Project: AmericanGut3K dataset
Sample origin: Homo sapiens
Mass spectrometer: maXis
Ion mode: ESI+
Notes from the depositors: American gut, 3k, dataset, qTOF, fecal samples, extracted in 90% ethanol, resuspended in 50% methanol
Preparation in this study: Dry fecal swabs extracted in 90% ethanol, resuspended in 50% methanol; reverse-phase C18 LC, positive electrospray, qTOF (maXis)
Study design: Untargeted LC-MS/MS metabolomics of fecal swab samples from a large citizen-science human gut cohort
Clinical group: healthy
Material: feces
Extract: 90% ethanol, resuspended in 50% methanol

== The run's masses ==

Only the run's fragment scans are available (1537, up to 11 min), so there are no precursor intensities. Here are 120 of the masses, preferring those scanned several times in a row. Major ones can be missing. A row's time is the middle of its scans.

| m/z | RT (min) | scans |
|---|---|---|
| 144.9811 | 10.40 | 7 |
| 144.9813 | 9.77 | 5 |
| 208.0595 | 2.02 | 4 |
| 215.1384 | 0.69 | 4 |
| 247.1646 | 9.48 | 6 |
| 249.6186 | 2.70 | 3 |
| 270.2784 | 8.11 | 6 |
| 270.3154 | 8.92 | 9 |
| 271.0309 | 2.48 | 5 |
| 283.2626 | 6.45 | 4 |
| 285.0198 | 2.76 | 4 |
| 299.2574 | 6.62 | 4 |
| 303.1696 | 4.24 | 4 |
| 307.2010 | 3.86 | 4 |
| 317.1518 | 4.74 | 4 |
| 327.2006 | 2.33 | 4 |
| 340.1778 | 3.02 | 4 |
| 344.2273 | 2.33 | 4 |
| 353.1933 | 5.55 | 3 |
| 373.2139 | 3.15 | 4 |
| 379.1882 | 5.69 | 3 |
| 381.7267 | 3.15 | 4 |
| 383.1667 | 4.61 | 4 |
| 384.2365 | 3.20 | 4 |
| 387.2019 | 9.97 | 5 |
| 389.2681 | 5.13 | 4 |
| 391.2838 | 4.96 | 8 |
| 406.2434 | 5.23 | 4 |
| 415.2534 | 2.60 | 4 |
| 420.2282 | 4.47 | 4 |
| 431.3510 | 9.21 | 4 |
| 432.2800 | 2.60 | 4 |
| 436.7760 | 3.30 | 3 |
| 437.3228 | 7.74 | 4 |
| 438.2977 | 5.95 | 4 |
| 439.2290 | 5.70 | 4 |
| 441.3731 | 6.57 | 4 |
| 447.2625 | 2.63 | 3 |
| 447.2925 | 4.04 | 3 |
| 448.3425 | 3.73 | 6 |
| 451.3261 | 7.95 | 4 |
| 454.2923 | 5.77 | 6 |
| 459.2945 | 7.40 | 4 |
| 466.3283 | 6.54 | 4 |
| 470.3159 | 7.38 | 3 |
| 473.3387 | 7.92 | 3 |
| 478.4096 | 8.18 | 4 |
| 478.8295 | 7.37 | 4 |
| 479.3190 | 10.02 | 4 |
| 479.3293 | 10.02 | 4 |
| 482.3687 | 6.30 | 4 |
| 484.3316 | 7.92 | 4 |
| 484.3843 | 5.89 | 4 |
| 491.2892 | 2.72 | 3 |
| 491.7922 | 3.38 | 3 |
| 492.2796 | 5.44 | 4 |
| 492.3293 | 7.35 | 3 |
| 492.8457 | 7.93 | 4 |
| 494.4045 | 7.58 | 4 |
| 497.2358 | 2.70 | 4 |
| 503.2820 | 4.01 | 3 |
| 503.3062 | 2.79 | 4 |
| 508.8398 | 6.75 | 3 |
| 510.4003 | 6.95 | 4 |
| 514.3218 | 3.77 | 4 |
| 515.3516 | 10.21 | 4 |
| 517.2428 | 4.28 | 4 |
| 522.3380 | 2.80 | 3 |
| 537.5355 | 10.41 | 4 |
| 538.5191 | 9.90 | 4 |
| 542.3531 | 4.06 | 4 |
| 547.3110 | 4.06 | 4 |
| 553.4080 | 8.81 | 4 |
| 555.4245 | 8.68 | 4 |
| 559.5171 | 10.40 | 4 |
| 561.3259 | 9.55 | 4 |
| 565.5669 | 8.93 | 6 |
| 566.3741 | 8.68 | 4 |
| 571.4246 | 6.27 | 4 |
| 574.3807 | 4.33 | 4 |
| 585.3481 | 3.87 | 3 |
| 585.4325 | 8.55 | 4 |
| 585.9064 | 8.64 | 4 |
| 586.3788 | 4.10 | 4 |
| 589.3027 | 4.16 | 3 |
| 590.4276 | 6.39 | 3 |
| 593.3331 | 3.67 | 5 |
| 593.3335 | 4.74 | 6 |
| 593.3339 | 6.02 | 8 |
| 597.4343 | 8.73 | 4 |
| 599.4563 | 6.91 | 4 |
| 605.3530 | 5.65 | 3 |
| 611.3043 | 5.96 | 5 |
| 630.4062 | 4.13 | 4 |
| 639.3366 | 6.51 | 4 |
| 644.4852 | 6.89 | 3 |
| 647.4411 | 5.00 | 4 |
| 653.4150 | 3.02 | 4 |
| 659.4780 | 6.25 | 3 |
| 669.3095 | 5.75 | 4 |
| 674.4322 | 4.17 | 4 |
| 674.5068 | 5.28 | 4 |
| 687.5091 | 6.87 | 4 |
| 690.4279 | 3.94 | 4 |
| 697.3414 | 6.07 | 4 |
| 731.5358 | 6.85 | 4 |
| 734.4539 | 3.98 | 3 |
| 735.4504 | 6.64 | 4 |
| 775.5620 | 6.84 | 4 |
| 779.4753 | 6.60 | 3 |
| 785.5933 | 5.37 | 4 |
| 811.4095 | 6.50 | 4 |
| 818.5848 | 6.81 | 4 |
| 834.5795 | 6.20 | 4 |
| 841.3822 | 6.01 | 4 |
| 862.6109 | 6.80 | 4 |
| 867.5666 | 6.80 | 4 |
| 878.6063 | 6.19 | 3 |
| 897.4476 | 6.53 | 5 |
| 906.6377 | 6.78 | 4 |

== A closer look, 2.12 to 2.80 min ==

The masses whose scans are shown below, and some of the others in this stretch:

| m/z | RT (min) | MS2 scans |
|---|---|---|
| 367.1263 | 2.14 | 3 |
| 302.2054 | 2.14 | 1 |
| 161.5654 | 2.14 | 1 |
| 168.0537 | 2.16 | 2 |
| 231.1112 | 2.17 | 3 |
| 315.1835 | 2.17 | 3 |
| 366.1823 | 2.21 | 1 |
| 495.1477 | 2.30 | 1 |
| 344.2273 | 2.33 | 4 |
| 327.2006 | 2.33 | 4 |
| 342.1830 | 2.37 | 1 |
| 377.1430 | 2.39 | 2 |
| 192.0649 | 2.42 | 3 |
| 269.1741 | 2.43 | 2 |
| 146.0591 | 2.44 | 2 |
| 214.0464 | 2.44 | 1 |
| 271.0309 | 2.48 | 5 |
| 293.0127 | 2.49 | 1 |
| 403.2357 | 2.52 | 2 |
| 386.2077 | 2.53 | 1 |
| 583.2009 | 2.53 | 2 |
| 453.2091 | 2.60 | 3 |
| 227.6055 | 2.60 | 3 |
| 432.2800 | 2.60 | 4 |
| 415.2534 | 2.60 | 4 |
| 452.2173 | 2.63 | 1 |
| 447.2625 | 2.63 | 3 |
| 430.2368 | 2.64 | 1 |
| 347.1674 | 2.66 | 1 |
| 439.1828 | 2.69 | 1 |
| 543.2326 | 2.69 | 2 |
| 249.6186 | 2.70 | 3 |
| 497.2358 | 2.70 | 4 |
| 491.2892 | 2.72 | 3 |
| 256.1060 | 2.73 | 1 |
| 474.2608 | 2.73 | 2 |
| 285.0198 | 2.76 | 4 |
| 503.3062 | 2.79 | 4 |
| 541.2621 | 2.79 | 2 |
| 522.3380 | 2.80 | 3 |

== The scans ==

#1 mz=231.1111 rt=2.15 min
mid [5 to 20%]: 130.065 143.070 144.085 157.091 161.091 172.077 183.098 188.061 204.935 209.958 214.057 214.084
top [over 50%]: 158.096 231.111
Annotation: Tentatively Tetrahydroharman-3-carboxylic acid, CC1NC(C(=O)O)Cc2c1[nH]c1ccccc21 (C13H14N2O2, [M+H]+). This scan alone may not settle the call.
Assigned peaks:
231.111 C13H15N2O2+ precursor
158.096 C11H12N+
130.065 C9H8N+
Chance of each structure for C13H14N2O2 [M+H]+:
70% Tetrahydroharman-3-carboxylic acid, CC1NC(C(=O)O)Cc2c1[nH]c1ccccc21
30% none of these

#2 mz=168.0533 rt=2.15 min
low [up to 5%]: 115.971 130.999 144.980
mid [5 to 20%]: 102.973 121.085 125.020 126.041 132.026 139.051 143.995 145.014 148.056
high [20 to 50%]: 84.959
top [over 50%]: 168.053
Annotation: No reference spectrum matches. Formula: undetermined. By mass alone: 121.085 C5H13O3+.

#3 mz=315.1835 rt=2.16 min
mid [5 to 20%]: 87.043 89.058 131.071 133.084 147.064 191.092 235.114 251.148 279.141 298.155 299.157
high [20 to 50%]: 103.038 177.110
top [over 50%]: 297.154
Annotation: Reads as magnesium adduct ion (MgC15H31O3S+).

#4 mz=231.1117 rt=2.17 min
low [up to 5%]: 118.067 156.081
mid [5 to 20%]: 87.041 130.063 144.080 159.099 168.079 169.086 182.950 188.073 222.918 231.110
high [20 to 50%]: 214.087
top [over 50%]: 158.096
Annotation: C13H15N2O2+; most likely C13H14N2O2 as [M+H]+. No structure assigned.
Assigned peaks:
231.110 C13H15N2O2+ precursor
168.079 C12H10N+
158.096 C11H12N+
156.081 C11H10N+
144.080 C10H10N+
Chance of each structure for C13H14N2O2 [M+H]+:
43% Tetrahydroharman-3-carboxylic acid, CC1NC(C(=O)O)Cc2c1[nH]c1ccccc21
57% none of these

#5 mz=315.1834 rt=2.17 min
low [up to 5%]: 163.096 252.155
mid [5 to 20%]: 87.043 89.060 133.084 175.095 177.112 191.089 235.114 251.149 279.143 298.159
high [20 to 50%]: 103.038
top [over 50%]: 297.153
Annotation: Reads as magnesium adduct ion (MgC15H31O3S+).

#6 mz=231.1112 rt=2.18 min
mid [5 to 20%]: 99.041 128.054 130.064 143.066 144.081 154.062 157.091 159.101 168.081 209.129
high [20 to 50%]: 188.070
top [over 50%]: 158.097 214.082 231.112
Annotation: Tentatively Tetrahydroharman-3-carboxylic acid, CC1NC(C(=O)O)Cc2c1[nH]c1ccccc21 (C13H14N2O2, [M+H]+). This scan alone may not settle the call.
Assigned peaks:
231.112 C13H15N2O2+ precursor
188.070 C11H10NO2+
168.081 C12H10N+
158.097 C11H12N+
144.081 C10H10N+
Chance of each structure for C13H14N2O2 [M+H]+:
66% Tetrahydroharman-3-carboxylic acid, CC1NC(C(=O)O)Cc2c1[nH]c1ccccc21
34% none of these

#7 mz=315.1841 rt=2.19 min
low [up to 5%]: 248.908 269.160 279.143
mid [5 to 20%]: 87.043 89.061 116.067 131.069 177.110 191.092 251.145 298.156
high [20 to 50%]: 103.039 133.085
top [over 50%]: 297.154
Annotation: Reads as magnesium adduct ion (MgC15H31O3S+).

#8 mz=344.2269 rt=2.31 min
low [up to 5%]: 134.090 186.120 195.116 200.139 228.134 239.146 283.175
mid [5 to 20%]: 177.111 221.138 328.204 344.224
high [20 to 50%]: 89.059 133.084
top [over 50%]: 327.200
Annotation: Likely heptaethylene glycol, OCCOCCOCCOCCOCCOCCOCCO (C14H30O8, [M+NH4]+). This scan alone may not settle the call.
Assigned peaks:
344.224 C14H34NO8+ precursor
327.200 C14H31O8+
283.175 C12H27O7+ (*OCCOCCOCCOCCOCCOCCO)
177.111 C8H17O4+ (*CCOCCOCCOCCO)
89.059 C4H9O2+ (*CCOCCO)
Chance of each structure for C14H30O8 [M+NH4]+:
89% heptaethylene glycol, OCCOCCOCCOCCOCCOCCOCCO
11% none of these

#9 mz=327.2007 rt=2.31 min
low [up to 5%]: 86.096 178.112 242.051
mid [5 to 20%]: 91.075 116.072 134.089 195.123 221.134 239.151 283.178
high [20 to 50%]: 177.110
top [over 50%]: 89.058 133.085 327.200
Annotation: Elutes with scan 8, and the two masses fit one molecule, C14H30O8, as [M+NH4]+ there and [M+H]+ here. So this ion is probably C14H31O8+.

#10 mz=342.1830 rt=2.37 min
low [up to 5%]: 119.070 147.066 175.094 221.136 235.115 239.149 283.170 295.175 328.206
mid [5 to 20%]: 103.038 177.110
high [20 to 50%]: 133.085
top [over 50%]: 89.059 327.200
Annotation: Reads as magnesium adduct ion (MgC18H28N3S+).

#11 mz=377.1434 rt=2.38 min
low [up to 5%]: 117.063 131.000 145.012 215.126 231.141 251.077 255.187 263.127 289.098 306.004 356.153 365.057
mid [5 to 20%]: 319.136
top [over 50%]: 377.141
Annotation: Ion formula probably C14H26NaO10+. This scan alone may not settle the call.

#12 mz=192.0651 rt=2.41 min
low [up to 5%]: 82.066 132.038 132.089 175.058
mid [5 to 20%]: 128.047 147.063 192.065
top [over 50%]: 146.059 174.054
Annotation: Likely (2-oxo-2,3-dihydro-1H-indol-3-yl)acetic acid, O=C(O)CC1C(O)=Nc2ccccc21 (C10H9NO3, [M+H]+). Class: Indoles and derivatives.
Assigned peaks:
192.065 C10H10NO3+ precursor
174.054 C10H8NO2+
146.059 C9H8NO+
Chance of each structure for C10H9NO3 [M+H]+:
78% (2-oxo-2,3-dihydro-1H-indol-3-yl)acetic acid, O=C(O)CC1C(O)=Nc2ccccc21
3% 4-hydroxy-1,2-dihydroquinoline-2-carboxylic acid, O=C(O)C1C=C(O)c2ccccc2N1
19% none of these

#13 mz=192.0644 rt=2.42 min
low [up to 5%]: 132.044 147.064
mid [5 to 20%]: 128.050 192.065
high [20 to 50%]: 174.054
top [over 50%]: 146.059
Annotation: Likely (2-oxo-2,3-dihydro-1H-indol-3-yl)acetic acid, O=C(O)CC1C(O)=Nc2ccccc21 (C10H9NO3, [M+H]+).
Assigned peaks:
192.065 C10H10NO3+ precursor
174.054 C10H8NO2+
146.059 C9H8NO+
132.044 C8H6NO+ (*C1C(O)=Nc2ccccc21)
128.050 C9H6N+
Chance of each structure for C10H9NO3 [M+H]+:
78% (2-oxo-2,3-dihydro-1H-indol-3-yl)acetic acid, O=C(O)CC1C(O)=Nc2ccccc21
3% 4-hydroxy-1,2-dihydroquinoline-2-carboxylic acid, O=C(O)C1C=C(O)c2ccccc2N1
19% none of these

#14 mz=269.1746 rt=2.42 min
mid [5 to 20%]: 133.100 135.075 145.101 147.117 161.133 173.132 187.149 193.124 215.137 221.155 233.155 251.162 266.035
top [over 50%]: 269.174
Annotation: The ion is C15H25O4+.

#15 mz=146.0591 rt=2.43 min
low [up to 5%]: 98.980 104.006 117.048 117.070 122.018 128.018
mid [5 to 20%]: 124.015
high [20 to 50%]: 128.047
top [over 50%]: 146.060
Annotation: Ion formula probably C9H8NO+. This scan alone may not settle the call.

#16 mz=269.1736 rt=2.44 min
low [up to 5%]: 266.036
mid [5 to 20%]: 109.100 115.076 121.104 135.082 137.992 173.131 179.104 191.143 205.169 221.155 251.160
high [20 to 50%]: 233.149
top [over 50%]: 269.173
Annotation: The ion is C15H25O4+. This scan alone may not settle the call.

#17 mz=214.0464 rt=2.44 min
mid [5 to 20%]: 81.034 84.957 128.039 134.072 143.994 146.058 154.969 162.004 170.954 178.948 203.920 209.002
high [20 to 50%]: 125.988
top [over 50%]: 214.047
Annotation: Comes out with scan 12, and the two masses fit one molecule, C10H9NO3, as [M+H]+ there and [M+Na]+ here. The ion is then C10H9NNaO3+.

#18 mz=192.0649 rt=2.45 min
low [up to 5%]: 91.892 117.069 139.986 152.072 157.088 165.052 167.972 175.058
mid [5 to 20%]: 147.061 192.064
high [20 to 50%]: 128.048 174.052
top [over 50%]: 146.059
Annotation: Tentatively (2-oxo-2,3-dihydro-1H-indol-3-yl)acetic acid, O=C(O)CC1C(O)=Nc2ccccc21 (C10H9NO3, [M+H]+). This scan alone may not settle the call.
Assigned peaks:
192.064 C10H10NO3+ precursor
146.059 C9H8NO+
Chance of each structure for C10H9NO3 [M+H]+:
55% (2-oxo-2,3-dihydro-1H-indol-3-yl)acetic acid, O=C(O)CC1C(O)=Nc2ccccc21
4% 5-hydroxyindole-3-acetic acid, O=C(O)Cc1c[nH]c2ccc(O)cc12
41% none of these

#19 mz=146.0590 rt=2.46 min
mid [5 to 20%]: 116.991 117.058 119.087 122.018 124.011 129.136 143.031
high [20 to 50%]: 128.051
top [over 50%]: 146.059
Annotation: Ion formula probably C9H8NO+. This scan alone may not settle the call.

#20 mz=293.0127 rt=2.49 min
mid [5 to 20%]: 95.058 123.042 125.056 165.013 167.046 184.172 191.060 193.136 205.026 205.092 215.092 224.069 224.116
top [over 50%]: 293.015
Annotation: The ion is C9H10N4NaO2S2+. Another ion of the same compound would help confirm this.

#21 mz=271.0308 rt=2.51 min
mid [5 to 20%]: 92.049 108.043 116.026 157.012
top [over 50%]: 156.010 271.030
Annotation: sulfamethizole, C9H10N4O2S2, [M+H]+, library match (level 2). SMILES Cc1nnc(NS(=O)(=O)c2ccc(N)cc2)s1.
Assigned peaks:
271.030 C9H11N4O2S2+ precursor
156.010 C6H6NO2S+ (*S(=O)(=O)c1ccc(N)cc1)
116.026 C3H6N3S+
92.049 C6H6N+ (*c1ccc(N)cc1)

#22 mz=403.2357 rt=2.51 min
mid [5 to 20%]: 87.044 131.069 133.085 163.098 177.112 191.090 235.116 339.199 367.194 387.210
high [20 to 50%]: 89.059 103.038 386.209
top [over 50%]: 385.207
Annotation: Reads as magnesium adduct ion (MgC14H36N4O6Na+).

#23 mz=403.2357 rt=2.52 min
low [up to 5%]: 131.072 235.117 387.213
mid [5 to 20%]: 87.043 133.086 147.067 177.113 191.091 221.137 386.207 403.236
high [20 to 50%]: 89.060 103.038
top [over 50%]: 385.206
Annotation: Reads as magnesium adduct ion (MgC14H36N4O6Na+).

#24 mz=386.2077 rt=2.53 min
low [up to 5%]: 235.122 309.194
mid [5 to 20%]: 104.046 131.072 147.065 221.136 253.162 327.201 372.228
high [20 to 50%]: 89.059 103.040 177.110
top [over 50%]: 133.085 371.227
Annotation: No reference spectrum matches. Formula: undetermined. By mass alone: 103.040 C4H7O3+, 89.059 C4H9O2+.

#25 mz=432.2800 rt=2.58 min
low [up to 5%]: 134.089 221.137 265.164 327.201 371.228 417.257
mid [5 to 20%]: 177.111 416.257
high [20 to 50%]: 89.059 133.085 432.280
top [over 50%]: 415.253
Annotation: Likely Nonaethylene glycol, OCCOCCOCCOCCOCCOCCOCCOCCOCCO (C18H38O10, [M+NH4]+). Class: Organooxygen compounds.
Assigned peaks:
432.280 C18H42NO10+ precursor
415.253 C18H39O10+
221.137 C10H21O5+ (*CCOCCOCCOCCOCCO)
177.111 C8H17O4+ (*CCOCCOCCOCCO)
133.085 C6H13O3+ (*CCOCCOCCO)
89.059 C4H9O2+ (*CCOCCO)
Chance of each structure for C18H38O10 [M+NH4]+:
87% Nonaethylene glycol, OCCOCCOCCOCCOCCOCCOCCOCCOCCO
13% none of these

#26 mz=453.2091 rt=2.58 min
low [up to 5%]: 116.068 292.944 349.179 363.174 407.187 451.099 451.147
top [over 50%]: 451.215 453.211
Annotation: Elutes with scan 25, and together they fit one molecule, C18H38O10, as [M+NH4]+ there and [M+K]+ here. That would make the ion C18H38KO10+.

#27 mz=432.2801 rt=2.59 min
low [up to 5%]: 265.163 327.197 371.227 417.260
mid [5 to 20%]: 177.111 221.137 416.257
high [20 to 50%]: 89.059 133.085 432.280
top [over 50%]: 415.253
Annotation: Likely Nonaethylene glycol, OCCOCCOCCOCCOCCOCCOCCOCCOCCO (C18H38O10, [M+NH4]+).
Assigned peaks:
432.280 C18H42NO10+ precursor
415.253 C18H39O10+
221.137 C10H21O5+ (*CCOCCOCCOCCOCCO)
177.111 C8H17O4+ (*CCOCCOCCOCCO)
133.085 C6H13O3+ (*CCOCCOCCO)
89.059 C4H9O2+ (*CCOCCO)
Chance of each structure for C18H38O10 [M+NH4]+:
87% Nonaethylene glycol, OCCOCCOCCOCCOCCOCCOCCOCCOCCO
13% none of these

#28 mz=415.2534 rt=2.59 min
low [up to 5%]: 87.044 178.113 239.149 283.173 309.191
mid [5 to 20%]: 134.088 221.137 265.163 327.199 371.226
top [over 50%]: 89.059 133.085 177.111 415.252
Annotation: Appears at about the same time as scan 25, and together they fit one molecule, C18H38O10, as [M+NH4]+ there and [M+H]+ here. Neutral formula C18H38O10 ([M+H]+); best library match Nonaethylene glycol, SMILES OCCOCCOCCOCCOCCOCCOCCOCCOCCO.
Assigned peaks:
415.252 C18H39O10+ precursor
371.226 C16H35O9+
327.199 C14H31O8+ (*OCCOCCOCCOCCOCCOCCOCCO)
309.191 C14H29O7+ (*CCOCCOCCOCCOCCOCCOCCO)
283.173 C12H27O7+ (*OCCOCCOCCOCCOCCOCCO)
265.163 C12H25O6+ (*CCOCCOCCOCCOCCOCCO)
239.149 C10H23O6+ (*OCCOCCOCCOCCOCCO)
221.137 C10H21O5+ (*CCOCCOCCOCCOCCO)
177.111 C8H17O4+ (*CCOCCOCCOCCO)
133.085 C6H13O3+ (*CCOCCOCCO)
89.059 C4H9O2+ (*CCOCCO)
87.044 C4H7O2+

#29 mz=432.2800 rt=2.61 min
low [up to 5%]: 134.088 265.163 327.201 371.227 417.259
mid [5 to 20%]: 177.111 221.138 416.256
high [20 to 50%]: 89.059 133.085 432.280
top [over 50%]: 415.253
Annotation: Likely Nonaethylene glycol, OCCOCCOCCOCCOCCOCCOCCOCCOCCO (C18H38O10, [M+NH4]+).
Assigned peaks:
432.280 C18H42NO10+ precursor
415.253 C18H39O10+
221.138 C10H21O5+ (*CCOCCOCCOCCOCCO)
177.111 C8H17O4+ (*CCOCCOCCOCCO)
133.085 C6H13O3+ (*CCOCCOCCO)
89.059 C4H9O2+ (*CCOCCO)
Chance of each structure for C18H38O10 [M+NH4]+:
87% Nonaethylene glycol, OCCOCCOCCOCCOCCOCCOCCOCCOCCO
13% none of these

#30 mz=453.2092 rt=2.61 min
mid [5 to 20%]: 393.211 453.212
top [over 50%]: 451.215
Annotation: Appears at about the same time as scan 25, and the two masses fit one molecule, C18H38O10, as [M+NH4]+ there and [M+K]+ here. The ion is then C18H38KO10+.

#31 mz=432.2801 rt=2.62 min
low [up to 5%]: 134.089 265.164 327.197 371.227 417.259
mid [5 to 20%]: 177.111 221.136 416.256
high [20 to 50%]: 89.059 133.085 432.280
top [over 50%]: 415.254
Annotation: Likely Nonaethylene glycol, OCCOCCOCCOCCOCCOCCOCCOCCOCCO (C18H38O10, [M+NH4]+).
Assigned peaks:
432.280 C18H42NO10+ precursor
415.254 C18H39O10+
221.136 C10H21O5+ (*CCOCCOCCOCCOCCO)
177.111 C8H17O4+ (*CCOCCOCCOCCO)
133.085 C6H13O3+ (*CCOCCOCCO)
89.059 C4H9O2+ (*CCOCCO)
Chance of each structure for C18H38O10 [M+NH4]+:
87% Nonaethylene glycol, OCCOCCOCCOCCOCCOCCOCCOCCOCCO
13% none of these

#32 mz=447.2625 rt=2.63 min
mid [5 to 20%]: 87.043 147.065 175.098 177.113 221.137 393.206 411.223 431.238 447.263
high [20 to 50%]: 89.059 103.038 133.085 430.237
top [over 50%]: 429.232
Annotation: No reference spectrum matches. Formula: undetermined. By mass alone: 103.038 C4H7O3+, 89.059 C4H9O2+, 87.043 C4H7O2+.

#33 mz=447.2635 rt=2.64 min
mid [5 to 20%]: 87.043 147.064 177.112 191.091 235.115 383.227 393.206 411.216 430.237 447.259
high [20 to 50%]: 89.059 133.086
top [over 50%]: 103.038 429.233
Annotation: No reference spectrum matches. Formula: undetermined. By mass alone: 133.086 C6H13O3+, 103.038 C4H7O3+, 89.059 C4H9O2+, 87.043 C4H7O2+.

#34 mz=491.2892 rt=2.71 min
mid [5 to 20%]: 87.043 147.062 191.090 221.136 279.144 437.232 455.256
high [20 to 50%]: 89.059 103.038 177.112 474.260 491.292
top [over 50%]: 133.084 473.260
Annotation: Ion formula probably C28H44O5P+. The call may need more than this one scan.

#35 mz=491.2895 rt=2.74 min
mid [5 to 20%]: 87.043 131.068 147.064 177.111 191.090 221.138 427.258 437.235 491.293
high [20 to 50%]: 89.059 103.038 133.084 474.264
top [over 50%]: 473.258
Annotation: Ion formula probably C28H44O5P+. The call may need more than this one scan.

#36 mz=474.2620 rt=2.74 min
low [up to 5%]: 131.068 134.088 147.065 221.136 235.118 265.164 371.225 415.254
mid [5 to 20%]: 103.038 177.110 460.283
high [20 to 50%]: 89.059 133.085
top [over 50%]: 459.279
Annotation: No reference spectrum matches. Formula: undetermined. By mass alone: 103.038 C4H7O3+, 89.059 C4H9O2+.

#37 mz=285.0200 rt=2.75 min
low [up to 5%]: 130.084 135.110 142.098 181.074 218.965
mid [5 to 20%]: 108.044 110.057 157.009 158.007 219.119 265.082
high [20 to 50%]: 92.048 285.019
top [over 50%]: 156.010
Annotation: [M+H]+ of C10H9ClN4O2S; probably Sulfachloropyridazine, Nc1ccc(S(=O)(=O)Nc2ccc(Cl)nn2)cc1 or a near isomer. This scan alone may not settle the call.
Assigned peaks:
285.019 C10H10ClN4O2S+ precursor
108.044 C6H6NO+

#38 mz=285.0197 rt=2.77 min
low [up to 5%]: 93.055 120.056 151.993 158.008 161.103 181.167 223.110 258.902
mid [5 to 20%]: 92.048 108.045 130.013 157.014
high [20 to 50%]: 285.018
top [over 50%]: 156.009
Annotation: [M+H]+ of C10H9ClN4O2S; probably Sulfachloropyridazine, Nc1ccc(S(=O)(=O)Nc2ccc(Cl)nn2)cc1 or a near isomer. This scan alone may not settle the call.
Assigned peaks:
285.018 C10H10ClN4O2S+ precursor
156.009 C4H4N4OS+•
120.056 C6H6N3+
108.045 C6H6NO+

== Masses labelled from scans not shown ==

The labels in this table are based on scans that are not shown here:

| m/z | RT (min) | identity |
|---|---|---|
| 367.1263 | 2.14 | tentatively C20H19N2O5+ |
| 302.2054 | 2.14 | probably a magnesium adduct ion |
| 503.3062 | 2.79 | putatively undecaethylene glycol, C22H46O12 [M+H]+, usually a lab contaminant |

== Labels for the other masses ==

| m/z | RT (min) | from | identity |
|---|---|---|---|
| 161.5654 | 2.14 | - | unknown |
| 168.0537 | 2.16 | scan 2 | unknown |
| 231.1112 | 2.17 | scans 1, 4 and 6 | tentatively Tetrahydroharman-3-carboxylic acid, C13H14N2O2 [M+H]+ |
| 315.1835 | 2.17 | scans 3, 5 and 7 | probably a magnesium adduct ion |
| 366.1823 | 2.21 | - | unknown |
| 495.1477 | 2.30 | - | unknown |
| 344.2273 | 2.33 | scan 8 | likely heptaethylene glycol, C14H30O8 [M+NH4]+, usually a lab contaminant |
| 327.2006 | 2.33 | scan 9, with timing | probably [M+H]+ of the molecule that gives 344.2273 (likely heptaethylene glycol), usually a lab contaminant |
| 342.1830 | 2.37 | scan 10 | probably a magnesium adduct ion, in a PEG-type series, so probably a contaminant |
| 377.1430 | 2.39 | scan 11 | tentatively C14H26NaO10+ |
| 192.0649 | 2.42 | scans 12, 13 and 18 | likely (2-oxo-2,3-dihydro-1H-indol-3-yl)acetic acid, C10H9NO3 [M+H]+ |
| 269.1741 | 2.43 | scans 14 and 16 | probably C15H25O4+ |
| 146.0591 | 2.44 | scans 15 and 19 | tentatively C9H8NO+ |
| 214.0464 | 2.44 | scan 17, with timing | probably [M+Na]+ of the molecule that gives 192.0649 (likely (2-oxo-2,3-dihydro-1H-indol-3-yl)acetic acid) |
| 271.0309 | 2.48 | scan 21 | putatively sulfamethizole, C9H10N4O2S2 [M+H]+, often an added standard |
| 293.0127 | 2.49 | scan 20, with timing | probably [M+Na]+ of the molecule that gives 271.0309 (putatively sulfamethizole), often an added standard |
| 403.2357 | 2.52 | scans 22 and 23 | probably a magnesium adduct ion |
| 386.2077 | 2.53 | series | probably an ethoxylated polymer, one of a series 44.026 Da apart in neutral mass |
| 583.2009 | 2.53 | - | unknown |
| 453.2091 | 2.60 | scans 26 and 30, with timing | probably [M+K]+ of the molecule that gives 415.2534 (putatively Nonaethylene glycol), usually a lab contaminant |
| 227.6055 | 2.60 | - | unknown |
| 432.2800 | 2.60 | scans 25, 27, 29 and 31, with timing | probably [M+NH4]+ of the molecule that gives 415.2534 (putatively Nonaethylene glycol), usually a lab contaminant |
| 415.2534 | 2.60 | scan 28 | putatively Nonaethylene glycol, C18H38O10 [M+H]+, usually a lab contaminant |
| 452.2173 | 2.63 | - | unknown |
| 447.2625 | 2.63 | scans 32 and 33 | unknown |
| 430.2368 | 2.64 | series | probably an ethoxylated polymer, one of a series 44.026 Da apart in neutral mass |
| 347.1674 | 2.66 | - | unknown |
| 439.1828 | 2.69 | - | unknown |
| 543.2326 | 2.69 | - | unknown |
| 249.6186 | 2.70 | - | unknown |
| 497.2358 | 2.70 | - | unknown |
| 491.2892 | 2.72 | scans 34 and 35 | tentatively C28H44O5P+ |
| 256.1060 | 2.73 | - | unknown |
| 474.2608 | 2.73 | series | probably an ethoxylated polymer, one of a series 44.026 Da apart in neutral mass |
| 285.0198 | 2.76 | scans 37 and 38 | likely Sulfachloropyridazine or an isomer, C10H9ClN4O2S [M+H]+, often an added standard |
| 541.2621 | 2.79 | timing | probably [M+K]+ of the molecule that gives 503.3062 (putatively undecaethylene glycol), usually a lab contaminant |
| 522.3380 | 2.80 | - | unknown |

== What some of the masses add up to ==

- At 2.33 min, 2 masses probably come from one molecule, likely heptaethylene glycol (C14H30O8), usually a lab contaminant: 344.2273 [M+NH4]+ and 327.2006 [M+H]+.
- At 2.42 min, 2 masses probably come from one molecule, likely (2-oxo-2,3-dihydro-1H-indol-3-yl)acetic acid (C10H9NO3): 192.0649 [M+H]+ and 214.0464 [M+Na]+.
- At 2.48 min, 2 masses probably come from one molecule, putatively sulfamethizole (C9H10N4O2S2), often an added standard: 271.0309 [M+H]+ and 293.0127 [M+Na]+.
- At 2.60 min, 3 masses probably come from one molecule, putatively Nonaethylene glycol (C18H38O10), usually a lab contaminant: 415.2534 [M+H]+, 432.2800 [M+NH4]+ and 453.2091 [M+K]+.
- At 2.79 min, 2 masses probably come from one molecule, putatively undecaethylene glycol (C22H46O12), usually a lab contaminant: 503.3062 [M+H]+ and 541.2621 [M+K]+.